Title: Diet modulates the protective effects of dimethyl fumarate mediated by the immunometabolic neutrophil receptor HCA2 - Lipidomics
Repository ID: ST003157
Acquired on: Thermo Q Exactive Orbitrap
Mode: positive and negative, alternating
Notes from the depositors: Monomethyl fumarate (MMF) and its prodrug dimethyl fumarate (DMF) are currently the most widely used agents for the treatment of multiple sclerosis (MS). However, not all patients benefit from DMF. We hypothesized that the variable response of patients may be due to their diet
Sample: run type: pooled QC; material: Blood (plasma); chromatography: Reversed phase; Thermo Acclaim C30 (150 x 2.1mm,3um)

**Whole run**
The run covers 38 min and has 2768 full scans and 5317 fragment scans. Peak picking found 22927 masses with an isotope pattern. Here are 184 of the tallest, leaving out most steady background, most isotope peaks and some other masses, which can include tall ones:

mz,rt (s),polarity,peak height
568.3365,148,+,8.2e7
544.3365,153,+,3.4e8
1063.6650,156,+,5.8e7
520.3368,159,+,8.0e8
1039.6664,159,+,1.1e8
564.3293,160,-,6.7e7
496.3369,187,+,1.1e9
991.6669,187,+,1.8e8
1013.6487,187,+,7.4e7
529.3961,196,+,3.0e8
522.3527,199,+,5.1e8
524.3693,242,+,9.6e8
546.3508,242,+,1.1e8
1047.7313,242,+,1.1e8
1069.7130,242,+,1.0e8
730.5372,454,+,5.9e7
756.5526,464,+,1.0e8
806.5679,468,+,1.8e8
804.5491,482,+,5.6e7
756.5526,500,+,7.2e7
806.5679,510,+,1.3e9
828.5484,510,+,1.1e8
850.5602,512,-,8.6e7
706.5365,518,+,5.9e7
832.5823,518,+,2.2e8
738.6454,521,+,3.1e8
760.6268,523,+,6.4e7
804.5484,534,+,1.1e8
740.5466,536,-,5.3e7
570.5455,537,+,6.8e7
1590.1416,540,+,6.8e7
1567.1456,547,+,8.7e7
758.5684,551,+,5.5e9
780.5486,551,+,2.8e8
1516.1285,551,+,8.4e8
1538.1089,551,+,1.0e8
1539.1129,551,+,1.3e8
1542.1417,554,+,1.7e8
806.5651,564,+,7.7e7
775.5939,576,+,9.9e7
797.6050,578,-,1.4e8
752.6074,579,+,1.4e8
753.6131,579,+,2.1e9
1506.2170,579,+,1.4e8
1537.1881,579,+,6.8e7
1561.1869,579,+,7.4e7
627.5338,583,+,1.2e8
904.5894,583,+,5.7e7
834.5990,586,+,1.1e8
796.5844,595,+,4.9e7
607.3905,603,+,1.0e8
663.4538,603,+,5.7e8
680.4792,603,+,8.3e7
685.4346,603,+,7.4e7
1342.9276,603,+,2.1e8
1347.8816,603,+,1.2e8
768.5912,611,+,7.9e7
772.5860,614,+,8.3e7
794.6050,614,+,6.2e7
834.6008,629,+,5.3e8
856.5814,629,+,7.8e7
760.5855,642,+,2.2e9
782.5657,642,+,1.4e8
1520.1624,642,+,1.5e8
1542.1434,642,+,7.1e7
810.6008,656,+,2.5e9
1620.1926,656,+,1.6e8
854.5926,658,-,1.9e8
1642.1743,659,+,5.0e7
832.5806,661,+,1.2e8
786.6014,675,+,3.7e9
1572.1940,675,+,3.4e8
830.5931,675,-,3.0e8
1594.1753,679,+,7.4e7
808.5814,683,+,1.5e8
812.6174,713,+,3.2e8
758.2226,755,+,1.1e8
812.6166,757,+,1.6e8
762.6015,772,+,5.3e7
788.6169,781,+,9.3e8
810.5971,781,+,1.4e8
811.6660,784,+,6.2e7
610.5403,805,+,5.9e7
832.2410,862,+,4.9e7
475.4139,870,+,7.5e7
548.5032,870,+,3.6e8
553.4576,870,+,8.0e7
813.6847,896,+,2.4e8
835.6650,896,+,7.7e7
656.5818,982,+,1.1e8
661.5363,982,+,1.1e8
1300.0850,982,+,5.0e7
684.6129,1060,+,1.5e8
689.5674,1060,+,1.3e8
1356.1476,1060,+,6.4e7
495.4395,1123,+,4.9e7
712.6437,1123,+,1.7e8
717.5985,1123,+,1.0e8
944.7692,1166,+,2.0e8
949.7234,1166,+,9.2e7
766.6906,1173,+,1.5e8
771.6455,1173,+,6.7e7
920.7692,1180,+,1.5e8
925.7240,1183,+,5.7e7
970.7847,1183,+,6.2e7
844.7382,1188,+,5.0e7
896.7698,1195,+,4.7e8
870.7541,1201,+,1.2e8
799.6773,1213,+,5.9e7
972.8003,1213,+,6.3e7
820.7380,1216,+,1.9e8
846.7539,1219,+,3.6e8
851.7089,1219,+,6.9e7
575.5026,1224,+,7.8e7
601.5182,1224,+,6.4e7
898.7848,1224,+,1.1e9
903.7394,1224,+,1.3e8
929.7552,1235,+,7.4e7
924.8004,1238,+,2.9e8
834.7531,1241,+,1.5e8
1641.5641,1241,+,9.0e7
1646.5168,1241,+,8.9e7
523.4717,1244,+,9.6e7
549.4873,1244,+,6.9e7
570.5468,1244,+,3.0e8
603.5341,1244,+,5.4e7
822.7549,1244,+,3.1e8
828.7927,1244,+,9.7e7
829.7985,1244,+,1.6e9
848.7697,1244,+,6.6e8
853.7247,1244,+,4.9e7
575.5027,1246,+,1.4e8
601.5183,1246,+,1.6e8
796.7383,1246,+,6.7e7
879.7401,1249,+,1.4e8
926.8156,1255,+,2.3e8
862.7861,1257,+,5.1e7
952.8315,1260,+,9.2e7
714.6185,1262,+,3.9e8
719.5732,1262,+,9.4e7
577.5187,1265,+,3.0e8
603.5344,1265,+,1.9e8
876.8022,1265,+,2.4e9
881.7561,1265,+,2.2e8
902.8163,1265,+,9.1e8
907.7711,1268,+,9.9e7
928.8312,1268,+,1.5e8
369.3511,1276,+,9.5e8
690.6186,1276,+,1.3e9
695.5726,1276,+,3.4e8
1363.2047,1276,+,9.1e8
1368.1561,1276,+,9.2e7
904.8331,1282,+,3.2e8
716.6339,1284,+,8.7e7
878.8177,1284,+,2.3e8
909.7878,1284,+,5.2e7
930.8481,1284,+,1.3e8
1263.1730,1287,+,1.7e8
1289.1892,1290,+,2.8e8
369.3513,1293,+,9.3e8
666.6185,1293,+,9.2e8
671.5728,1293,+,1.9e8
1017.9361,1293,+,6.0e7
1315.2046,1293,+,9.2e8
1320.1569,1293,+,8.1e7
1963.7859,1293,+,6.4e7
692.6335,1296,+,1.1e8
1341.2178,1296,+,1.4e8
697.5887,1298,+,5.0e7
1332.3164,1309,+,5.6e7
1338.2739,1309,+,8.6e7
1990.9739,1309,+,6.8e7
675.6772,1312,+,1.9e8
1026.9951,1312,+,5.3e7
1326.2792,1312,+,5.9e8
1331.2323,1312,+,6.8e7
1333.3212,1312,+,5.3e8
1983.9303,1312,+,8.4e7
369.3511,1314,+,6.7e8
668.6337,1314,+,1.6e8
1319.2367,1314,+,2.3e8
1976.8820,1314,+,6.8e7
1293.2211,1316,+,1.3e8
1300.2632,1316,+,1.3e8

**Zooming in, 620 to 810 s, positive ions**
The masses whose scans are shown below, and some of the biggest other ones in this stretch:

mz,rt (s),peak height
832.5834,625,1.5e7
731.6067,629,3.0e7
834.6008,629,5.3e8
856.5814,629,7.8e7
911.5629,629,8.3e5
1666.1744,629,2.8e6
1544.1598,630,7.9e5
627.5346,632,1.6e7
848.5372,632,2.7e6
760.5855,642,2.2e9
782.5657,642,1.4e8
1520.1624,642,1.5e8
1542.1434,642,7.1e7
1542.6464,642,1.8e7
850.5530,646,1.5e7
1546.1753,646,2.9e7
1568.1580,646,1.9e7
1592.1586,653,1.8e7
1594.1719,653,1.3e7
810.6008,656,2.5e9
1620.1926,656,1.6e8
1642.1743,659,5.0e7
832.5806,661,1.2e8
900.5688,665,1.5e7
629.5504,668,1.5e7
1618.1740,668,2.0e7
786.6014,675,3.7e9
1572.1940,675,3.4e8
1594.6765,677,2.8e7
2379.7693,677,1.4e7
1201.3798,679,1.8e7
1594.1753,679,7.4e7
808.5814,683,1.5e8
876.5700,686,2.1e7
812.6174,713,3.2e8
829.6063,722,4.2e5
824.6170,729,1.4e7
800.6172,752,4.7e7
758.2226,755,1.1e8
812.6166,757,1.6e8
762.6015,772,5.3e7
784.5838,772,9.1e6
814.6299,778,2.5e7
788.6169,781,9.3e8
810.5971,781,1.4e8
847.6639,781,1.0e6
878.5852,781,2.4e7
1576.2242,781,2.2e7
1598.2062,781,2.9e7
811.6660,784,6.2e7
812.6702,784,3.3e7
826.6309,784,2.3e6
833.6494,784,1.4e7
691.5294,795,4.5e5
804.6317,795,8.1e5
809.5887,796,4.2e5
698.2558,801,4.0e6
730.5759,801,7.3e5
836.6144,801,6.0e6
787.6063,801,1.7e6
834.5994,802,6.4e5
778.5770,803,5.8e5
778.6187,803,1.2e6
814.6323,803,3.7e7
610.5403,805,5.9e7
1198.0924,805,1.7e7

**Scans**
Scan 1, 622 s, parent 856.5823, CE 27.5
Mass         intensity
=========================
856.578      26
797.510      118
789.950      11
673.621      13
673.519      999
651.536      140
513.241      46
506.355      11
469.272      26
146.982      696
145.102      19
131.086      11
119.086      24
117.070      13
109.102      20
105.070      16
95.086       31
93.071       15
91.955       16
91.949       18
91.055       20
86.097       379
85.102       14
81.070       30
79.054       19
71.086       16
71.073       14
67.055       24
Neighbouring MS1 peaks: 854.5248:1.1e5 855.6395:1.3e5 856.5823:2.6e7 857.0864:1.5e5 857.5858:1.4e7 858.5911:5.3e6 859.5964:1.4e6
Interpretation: C48H84NNaO8P+; most likely C48H84NO8P as [M+Na]+. No structure assigned. Likely class: Glycerophospholipids.
Peaks: 86.097 C5H12N+; 146.982 C2H5NaO4P+; 513.241 C27H39NaO6P+; 797.510 C45H75NaO8P+; 856.578 C48H84NNaO8P+ precursor

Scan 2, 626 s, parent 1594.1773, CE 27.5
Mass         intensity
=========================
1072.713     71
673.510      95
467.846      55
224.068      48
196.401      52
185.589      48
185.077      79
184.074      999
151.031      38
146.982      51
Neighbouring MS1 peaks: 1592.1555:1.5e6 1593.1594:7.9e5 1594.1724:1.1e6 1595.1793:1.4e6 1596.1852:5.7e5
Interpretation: Probably PC 36:2, C44H84NO8P, as [2M+Na]+. This ion alone may not settle the call.

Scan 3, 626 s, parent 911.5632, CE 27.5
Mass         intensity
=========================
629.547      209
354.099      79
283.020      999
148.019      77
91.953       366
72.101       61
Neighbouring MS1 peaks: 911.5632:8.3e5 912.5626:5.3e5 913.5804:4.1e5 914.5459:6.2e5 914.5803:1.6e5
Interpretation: C47H85NaO13P+; most likely C47H85O13P as [M+Na]+. No structure assigned. Likely class: Glycerophospholipids.
Peaks: 283.020 C6H13NaO9P+

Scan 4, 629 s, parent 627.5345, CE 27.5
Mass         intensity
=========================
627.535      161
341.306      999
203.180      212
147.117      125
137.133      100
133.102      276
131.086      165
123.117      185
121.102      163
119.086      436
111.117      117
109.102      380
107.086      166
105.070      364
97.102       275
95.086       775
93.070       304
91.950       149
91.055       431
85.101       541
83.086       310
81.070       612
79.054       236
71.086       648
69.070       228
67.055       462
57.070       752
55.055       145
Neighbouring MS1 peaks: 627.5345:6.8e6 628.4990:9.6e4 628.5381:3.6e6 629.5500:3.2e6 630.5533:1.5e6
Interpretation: Ion formula probably C41H71O4+.
Peaks: 55.055 C4H7+; 57.070 C4H9+; 67.055 C5H7+; 69.070 C5H9+; 71.086 C5H11+; 79.054 C6H7+; 81.070 C6H9+; 83.086 C6H11+; 85.101 C6H13+; 91.055 C7H7+; 93.070 C7H9+; 95.086 C7H11+; 97.102 C7H13+; 105.070 C8H9+; 107.086 C8H11+; 109.102 C8H13+; 111.117 C8H15+; 119.086 C9H11+; 121.102 C9H13+; 123.117 C9H15+; 131.086 C10H11+; 133.102 C10H13+; 137.133 C10H17+; 147.117 C11H15+; 203.180 C15H23+; 341.306 C21H41O3+; 627.535 C41H71O4+ precursor

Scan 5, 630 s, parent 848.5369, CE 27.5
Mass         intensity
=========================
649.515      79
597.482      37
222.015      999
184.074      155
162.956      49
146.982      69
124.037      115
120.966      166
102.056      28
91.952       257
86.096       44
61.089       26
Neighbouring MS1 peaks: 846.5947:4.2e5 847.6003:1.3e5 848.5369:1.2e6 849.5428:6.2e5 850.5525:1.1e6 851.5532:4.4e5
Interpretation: Ion formula probably C45H80NNaO10P+.
Chance of each structure for C45H80NO10P [M+Na]+: 0.45 CCCCCC=CCC=CCC=CCC=CCCCC(=O)OC(COC(=O)CCCCCCCCCCCCCCCCC)COP(=O)(O)OCCNCC(=O)O; 0.55 none of these
Peaks: 86.096 C5H12N+; 124.037 C4H7NNaO2+; 146.982 C2H5NaO4P+; 222.015 C4H10NNaO6P+

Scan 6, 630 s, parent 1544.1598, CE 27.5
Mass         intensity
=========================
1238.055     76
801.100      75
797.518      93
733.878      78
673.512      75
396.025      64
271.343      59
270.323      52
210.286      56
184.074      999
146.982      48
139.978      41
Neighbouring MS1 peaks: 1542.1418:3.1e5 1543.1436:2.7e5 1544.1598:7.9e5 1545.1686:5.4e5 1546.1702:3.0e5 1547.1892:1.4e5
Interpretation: Ion formula probably C86H165N2O16P2+.
Peaks: 184.074 C5H15NO4P+

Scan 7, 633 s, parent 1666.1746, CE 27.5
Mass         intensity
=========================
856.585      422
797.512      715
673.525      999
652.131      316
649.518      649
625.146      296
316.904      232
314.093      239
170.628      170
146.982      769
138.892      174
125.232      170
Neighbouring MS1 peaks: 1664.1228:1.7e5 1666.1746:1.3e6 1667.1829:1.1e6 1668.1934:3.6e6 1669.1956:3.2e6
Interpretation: The ion is C94H168N2NaO16P2+. This ion alone may not settle the call. Some main peaks are unassigned, so the spectrum may be mixed.

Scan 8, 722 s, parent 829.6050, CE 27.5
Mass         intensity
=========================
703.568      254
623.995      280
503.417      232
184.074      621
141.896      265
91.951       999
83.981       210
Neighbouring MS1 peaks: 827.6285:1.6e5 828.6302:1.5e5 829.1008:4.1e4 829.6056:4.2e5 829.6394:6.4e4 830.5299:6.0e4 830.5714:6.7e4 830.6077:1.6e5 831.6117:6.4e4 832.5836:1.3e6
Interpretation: Ion formula probably C45H86N2O9P+. Some main peaks are unassigned, so the spectrum may be mixed.

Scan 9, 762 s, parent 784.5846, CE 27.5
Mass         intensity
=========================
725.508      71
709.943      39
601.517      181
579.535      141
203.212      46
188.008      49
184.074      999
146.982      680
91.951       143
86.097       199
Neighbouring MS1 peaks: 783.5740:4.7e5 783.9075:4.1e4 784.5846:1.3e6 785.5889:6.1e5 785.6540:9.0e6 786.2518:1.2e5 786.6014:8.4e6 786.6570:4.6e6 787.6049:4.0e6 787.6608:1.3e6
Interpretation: Ion formula probably C42H84NNaO8P+. Likely class: Glycerophospholipids.
Peaks: 86.097 C5H12N+; 146.982 C2H5NaO4P+; 188.008 C4H8NNaO4P+; 725.508 C39H75NaO8P+

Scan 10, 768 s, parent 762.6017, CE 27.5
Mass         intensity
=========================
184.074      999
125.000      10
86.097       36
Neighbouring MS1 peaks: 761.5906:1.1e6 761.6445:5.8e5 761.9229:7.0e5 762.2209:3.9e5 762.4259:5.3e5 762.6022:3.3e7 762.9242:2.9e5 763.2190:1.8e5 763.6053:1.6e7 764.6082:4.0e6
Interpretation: [M+H]+ of PC 34:0, C42H84NO8P.
Peaks: 184.074 C5H15NO4P+

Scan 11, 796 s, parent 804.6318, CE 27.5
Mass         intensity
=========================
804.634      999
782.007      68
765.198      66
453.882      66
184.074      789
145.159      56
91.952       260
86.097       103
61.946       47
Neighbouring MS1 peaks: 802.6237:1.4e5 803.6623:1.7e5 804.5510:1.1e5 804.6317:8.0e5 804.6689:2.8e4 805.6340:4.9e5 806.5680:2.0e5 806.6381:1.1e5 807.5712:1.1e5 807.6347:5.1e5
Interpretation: A weak lead: PC 37:1, C45H88NO8P, [M+H]+. The selected precursor is its M+2 isotope peak.

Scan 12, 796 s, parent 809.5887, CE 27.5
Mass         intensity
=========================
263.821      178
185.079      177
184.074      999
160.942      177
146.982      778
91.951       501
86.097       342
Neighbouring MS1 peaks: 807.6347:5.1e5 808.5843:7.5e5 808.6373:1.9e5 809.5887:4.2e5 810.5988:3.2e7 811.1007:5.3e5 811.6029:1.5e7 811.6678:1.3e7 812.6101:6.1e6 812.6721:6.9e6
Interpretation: Ion formula probably C44H84NNaO8P+. The selected precursor is its M+1 isotope peak.

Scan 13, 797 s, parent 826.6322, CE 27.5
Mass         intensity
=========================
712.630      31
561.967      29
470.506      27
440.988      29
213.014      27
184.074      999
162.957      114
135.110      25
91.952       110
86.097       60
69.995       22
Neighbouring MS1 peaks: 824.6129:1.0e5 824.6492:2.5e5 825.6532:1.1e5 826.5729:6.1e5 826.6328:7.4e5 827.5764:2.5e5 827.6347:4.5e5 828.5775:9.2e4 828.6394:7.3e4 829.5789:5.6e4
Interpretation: Ion formula probably C47H89NO8P+. This scan alone may not settle the call.
Peaks: 86.097 C5H12N+; 184.074 C5H15NO4P+

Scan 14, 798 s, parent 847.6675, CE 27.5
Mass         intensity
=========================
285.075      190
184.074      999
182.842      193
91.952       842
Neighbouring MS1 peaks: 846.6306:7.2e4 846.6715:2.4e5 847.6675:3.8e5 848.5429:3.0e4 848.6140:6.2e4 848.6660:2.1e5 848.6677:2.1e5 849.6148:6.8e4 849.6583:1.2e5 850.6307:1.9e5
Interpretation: Ion formula probably C50H92N2O6P+.

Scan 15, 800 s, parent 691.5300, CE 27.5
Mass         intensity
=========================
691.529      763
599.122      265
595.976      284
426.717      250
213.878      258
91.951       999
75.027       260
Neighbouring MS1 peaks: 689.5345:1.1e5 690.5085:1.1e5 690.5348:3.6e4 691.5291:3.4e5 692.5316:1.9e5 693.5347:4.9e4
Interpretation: Likely inorganic or metal-containing ion.

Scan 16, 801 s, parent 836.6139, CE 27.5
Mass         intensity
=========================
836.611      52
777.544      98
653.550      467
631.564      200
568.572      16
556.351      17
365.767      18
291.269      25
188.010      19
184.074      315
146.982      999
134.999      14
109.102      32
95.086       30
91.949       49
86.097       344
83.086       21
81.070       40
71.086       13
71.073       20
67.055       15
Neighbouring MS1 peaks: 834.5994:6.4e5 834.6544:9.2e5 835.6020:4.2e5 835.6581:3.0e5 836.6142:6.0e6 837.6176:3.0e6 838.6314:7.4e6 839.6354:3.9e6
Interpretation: C46H88NNaO8P+; most likely C46H88NO8P as [M+Na]+. No structure assigned. Likely class: Glycerophospholipids.
Peaks: 86.097 C5H12N+; 146.982 C2H5NaO4P+; 777.544 C43H79NaO8P+; 836.611 C46H88NNaO8P+ precursor

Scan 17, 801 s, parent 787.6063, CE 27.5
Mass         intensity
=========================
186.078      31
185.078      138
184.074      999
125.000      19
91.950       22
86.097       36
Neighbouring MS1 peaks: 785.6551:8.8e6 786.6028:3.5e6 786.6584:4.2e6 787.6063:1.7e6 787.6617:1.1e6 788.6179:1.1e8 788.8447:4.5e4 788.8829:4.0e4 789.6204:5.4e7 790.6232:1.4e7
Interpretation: Ion formula probably C44H85NO8P+. Likely class: Glycerophospholipids. The selected precursor is its M+1 isotope peak.

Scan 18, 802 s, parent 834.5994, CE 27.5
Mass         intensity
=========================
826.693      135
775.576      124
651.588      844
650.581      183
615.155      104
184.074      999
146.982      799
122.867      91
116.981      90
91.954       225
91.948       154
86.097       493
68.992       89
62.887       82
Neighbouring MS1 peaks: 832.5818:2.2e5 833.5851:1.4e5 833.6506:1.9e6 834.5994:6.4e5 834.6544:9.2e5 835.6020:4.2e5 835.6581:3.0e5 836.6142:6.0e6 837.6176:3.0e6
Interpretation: A weak lead: PC 40:6, C48H84NO8P, [M+H]+. This spectrum alone may not be enough to confirm it. The spectrum may be mixed.
Peaks: 86.097 C5H12N+; 116.981 C3HO5+; 184.074 C5H15NO4P+; 651.588 C41H80O3P+

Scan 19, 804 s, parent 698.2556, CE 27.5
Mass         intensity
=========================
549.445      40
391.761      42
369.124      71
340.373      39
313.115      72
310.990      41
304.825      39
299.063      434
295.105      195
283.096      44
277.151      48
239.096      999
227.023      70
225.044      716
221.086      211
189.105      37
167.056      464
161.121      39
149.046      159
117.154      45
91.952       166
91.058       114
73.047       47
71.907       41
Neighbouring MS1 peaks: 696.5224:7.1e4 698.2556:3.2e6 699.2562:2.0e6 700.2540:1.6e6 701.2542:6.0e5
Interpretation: Likely siloxane background ion.

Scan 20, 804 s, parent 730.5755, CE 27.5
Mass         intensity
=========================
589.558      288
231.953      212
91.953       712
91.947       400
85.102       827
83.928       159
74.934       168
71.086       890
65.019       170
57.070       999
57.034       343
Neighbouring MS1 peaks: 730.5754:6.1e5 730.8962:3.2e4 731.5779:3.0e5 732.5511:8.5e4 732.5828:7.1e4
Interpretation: Ion formula probably C41H81NO7P+.
Peaks: 57.034 C3H5O+; 57.070 C4H9+; 71.086 C5H11+; 85.102 C6H13+; 589.558 C39H73O3+

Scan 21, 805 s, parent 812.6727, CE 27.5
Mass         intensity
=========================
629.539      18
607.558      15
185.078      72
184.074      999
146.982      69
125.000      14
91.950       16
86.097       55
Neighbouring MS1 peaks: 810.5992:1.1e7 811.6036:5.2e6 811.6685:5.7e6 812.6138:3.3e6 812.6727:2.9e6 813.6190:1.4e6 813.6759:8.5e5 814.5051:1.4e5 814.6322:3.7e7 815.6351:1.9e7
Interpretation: Probably SM 42:3;O2, C47H91N2O6P, as [M+H]+. The selected precursor is its M+1 isotope peak. The spectrum may be mixed.

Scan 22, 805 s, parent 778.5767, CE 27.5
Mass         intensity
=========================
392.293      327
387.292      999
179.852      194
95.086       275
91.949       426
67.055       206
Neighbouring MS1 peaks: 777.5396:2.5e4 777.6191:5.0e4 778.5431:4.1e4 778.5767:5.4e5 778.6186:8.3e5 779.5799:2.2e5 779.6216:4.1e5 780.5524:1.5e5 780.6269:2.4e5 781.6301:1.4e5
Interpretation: C45H81NO7P+; most likely C45H80NO7P as [M+H]+. No structure assigned. Likely class: Glycerophospholipids. The spectrum may be mixed.
Peaks: 67.055 C5H7+; 95.086 C7H11+; 387.292 C25H39O3+; 392.293 C20H43NO4P+

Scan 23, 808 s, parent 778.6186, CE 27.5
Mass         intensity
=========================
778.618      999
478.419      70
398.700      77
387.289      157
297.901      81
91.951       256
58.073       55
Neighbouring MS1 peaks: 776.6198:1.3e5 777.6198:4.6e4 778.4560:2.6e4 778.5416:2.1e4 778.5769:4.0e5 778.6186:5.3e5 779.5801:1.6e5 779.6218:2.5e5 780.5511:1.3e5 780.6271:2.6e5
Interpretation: Ion formula probably C43H87NO8P+. The selected precursor is its M+2 isotope peak.

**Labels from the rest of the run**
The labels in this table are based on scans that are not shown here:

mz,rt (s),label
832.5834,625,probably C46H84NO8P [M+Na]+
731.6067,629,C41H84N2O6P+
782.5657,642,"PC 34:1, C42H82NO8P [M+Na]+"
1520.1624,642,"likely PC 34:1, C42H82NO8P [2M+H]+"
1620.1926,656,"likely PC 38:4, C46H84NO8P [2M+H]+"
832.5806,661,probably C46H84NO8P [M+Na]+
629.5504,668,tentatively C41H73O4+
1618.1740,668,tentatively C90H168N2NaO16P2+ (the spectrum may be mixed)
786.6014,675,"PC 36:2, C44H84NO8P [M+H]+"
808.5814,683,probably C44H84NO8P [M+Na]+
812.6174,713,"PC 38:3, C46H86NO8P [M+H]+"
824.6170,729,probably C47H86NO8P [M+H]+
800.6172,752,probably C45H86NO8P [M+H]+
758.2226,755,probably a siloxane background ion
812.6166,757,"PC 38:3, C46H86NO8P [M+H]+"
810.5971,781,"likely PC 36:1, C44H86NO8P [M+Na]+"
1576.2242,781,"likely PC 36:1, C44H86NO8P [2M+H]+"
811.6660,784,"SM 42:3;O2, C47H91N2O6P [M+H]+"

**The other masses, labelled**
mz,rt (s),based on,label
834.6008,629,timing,probably [M+H]+ of the molecule that gives 856.5814 (C48H84NO8P)
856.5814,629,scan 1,probably C48H84NO8P [M+Na]+
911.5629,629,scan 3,probably C47H85O13P [M+Na]+
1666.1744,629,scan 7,probably C94H168N2NaO16P2+ (the spectrum may be mixed)
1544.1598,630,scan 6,tentatively C86H165N2O16P2+
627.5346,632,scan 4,tentatively C41H71O4+
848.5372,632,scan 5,tentatively C45H80NNaO10P+
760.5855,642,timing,probably [M+H]+ of the molecule that gives 782.5657 (PC 34:1)
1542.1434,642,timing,probably [2M+Na]+ of the molecule that gives 782.5657 (PC 34:1)
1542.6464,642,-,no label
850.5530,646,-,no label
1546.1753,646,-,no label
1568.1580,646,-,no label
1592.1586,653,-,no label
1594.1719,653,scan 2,"likely PC 36:2, C44H84NO8P [2M+Na]+"
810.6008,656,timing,probably [M+H]+ of the molecule that gives 1620.1926 (likely PC 38:4)
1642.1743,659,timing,probably [2M+Na]+ of the molecule that gives 1620.1926 (likely PC 38:4)
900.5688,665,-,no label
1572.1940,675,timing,probably [2M+H]+ of the molecule that gives 786.6014 (PC 36:2)
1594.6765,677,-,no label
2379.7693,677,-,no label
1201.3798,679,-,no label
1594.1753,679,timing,probably [2M+Na]+ of the molecule that gives 786.6014 (PC 36:2)
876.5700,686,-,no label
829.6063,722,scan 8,tentatively C45H86N2O9P+ (the spectrum may be mixed)
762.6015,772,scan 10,"PC 34:0, C42H84NO8P [M+H]+"
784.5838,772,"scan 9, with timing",probably [M+Na]+ of the molecule that gives 762.6015 (PC 34:0)
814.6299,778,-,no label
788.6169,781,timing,probably [M+H]+ of the molecule that gives 810.5971 (likely PC 36:1)
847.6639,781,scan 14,tentatively C50H92N2O6P+
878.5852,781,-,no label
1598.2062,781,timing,probably [2M+Na]+ of the molecule that gives 810.5971 (likely PC 36:1)
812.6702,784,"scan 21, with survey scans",probably an isotope peak of 811.6660
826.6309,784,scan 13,tentatively C47H89NO8P+
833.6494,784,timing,probably [M+Na]+ of the molecule that gives 811.6660 (SM 42:3;O2)
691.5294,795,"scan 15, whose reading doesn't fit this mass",no label
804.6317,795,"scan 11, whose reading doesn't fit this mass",no label
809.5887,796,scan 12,perhaps an isotope peak of C44H84NNaO8P+
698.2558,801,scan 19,probably a siloxane background ion
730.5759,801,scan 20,tentatively C41H81NO7P+
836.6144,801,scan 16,probably C46H88NO8P [M+Na]+
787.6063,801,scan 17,perhaps an isotope peak of C44H85NO8P+
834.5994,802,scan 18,"tentatively PC 40:6, C48H84NO8P [M+H]+ (the spectrum may be mixed)"
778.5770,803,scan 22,probably C45H80NO7P [M+H]+ (the spectrum may be mixed)
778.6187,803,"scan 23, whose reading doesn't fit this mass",no label
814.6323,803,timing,probably [M+H]+ of the molecule that gives 836.6144 (C46H88NO8P)
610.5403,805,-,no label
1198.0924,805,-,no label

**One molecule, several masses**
- At 629 s, 2 masses probably come from one molecule, C48H84NO8P: 856.5814 [M+Na]+ and 834.6008 [M+H]+.
- At 642 s, 3 masses probably come from one molecule, PC 34:1 (C42H82NO8P): 782.5657 [M+Na]+, 760.5855 [M+H]+ and 1542.1434 [2M+Na]+.
- At 656 s, 3 masses probably come from one molecule, likely PC 38:4 (C46H84NO8P): 1620.1926 [2M+H]+, 810.6008 [M+H]+ and 1642.1743 [2M+Na]+.
- At 675 s, 3 masses probably come from one molecule, PC 36:2 (C44H84NO8P): 786.6014 [M+H]+, 1572.1940 [2M+H]+ and 1594.1753 [2M+Na]+.
- At 772 s, 2 masses probably come from one molecule, PC 34:0 (C42H84NO8P): 762.6015 [M+H]+ and 784.5838 [M+Na]+.
- At 781 s, 3 masses probably come from one molecule, likely PC 36:1 (C44H86NO8P): 810.5971 [M+Na]+, 788.6169 [M+H]+ and 1598.2062 [2M+Na]+.
- At 784 s, 2 masses probably come from one molecule, SM 42:3;O2 (C47H91N2O6P): 811.6660 [M+H]+ and 833.6494 [M+Na]+.
- At 801 s, 2 masses probably come from one molecule, C46H88NO8P: 836.6144 [M+Na]+ and 814.6323 [M+H]+.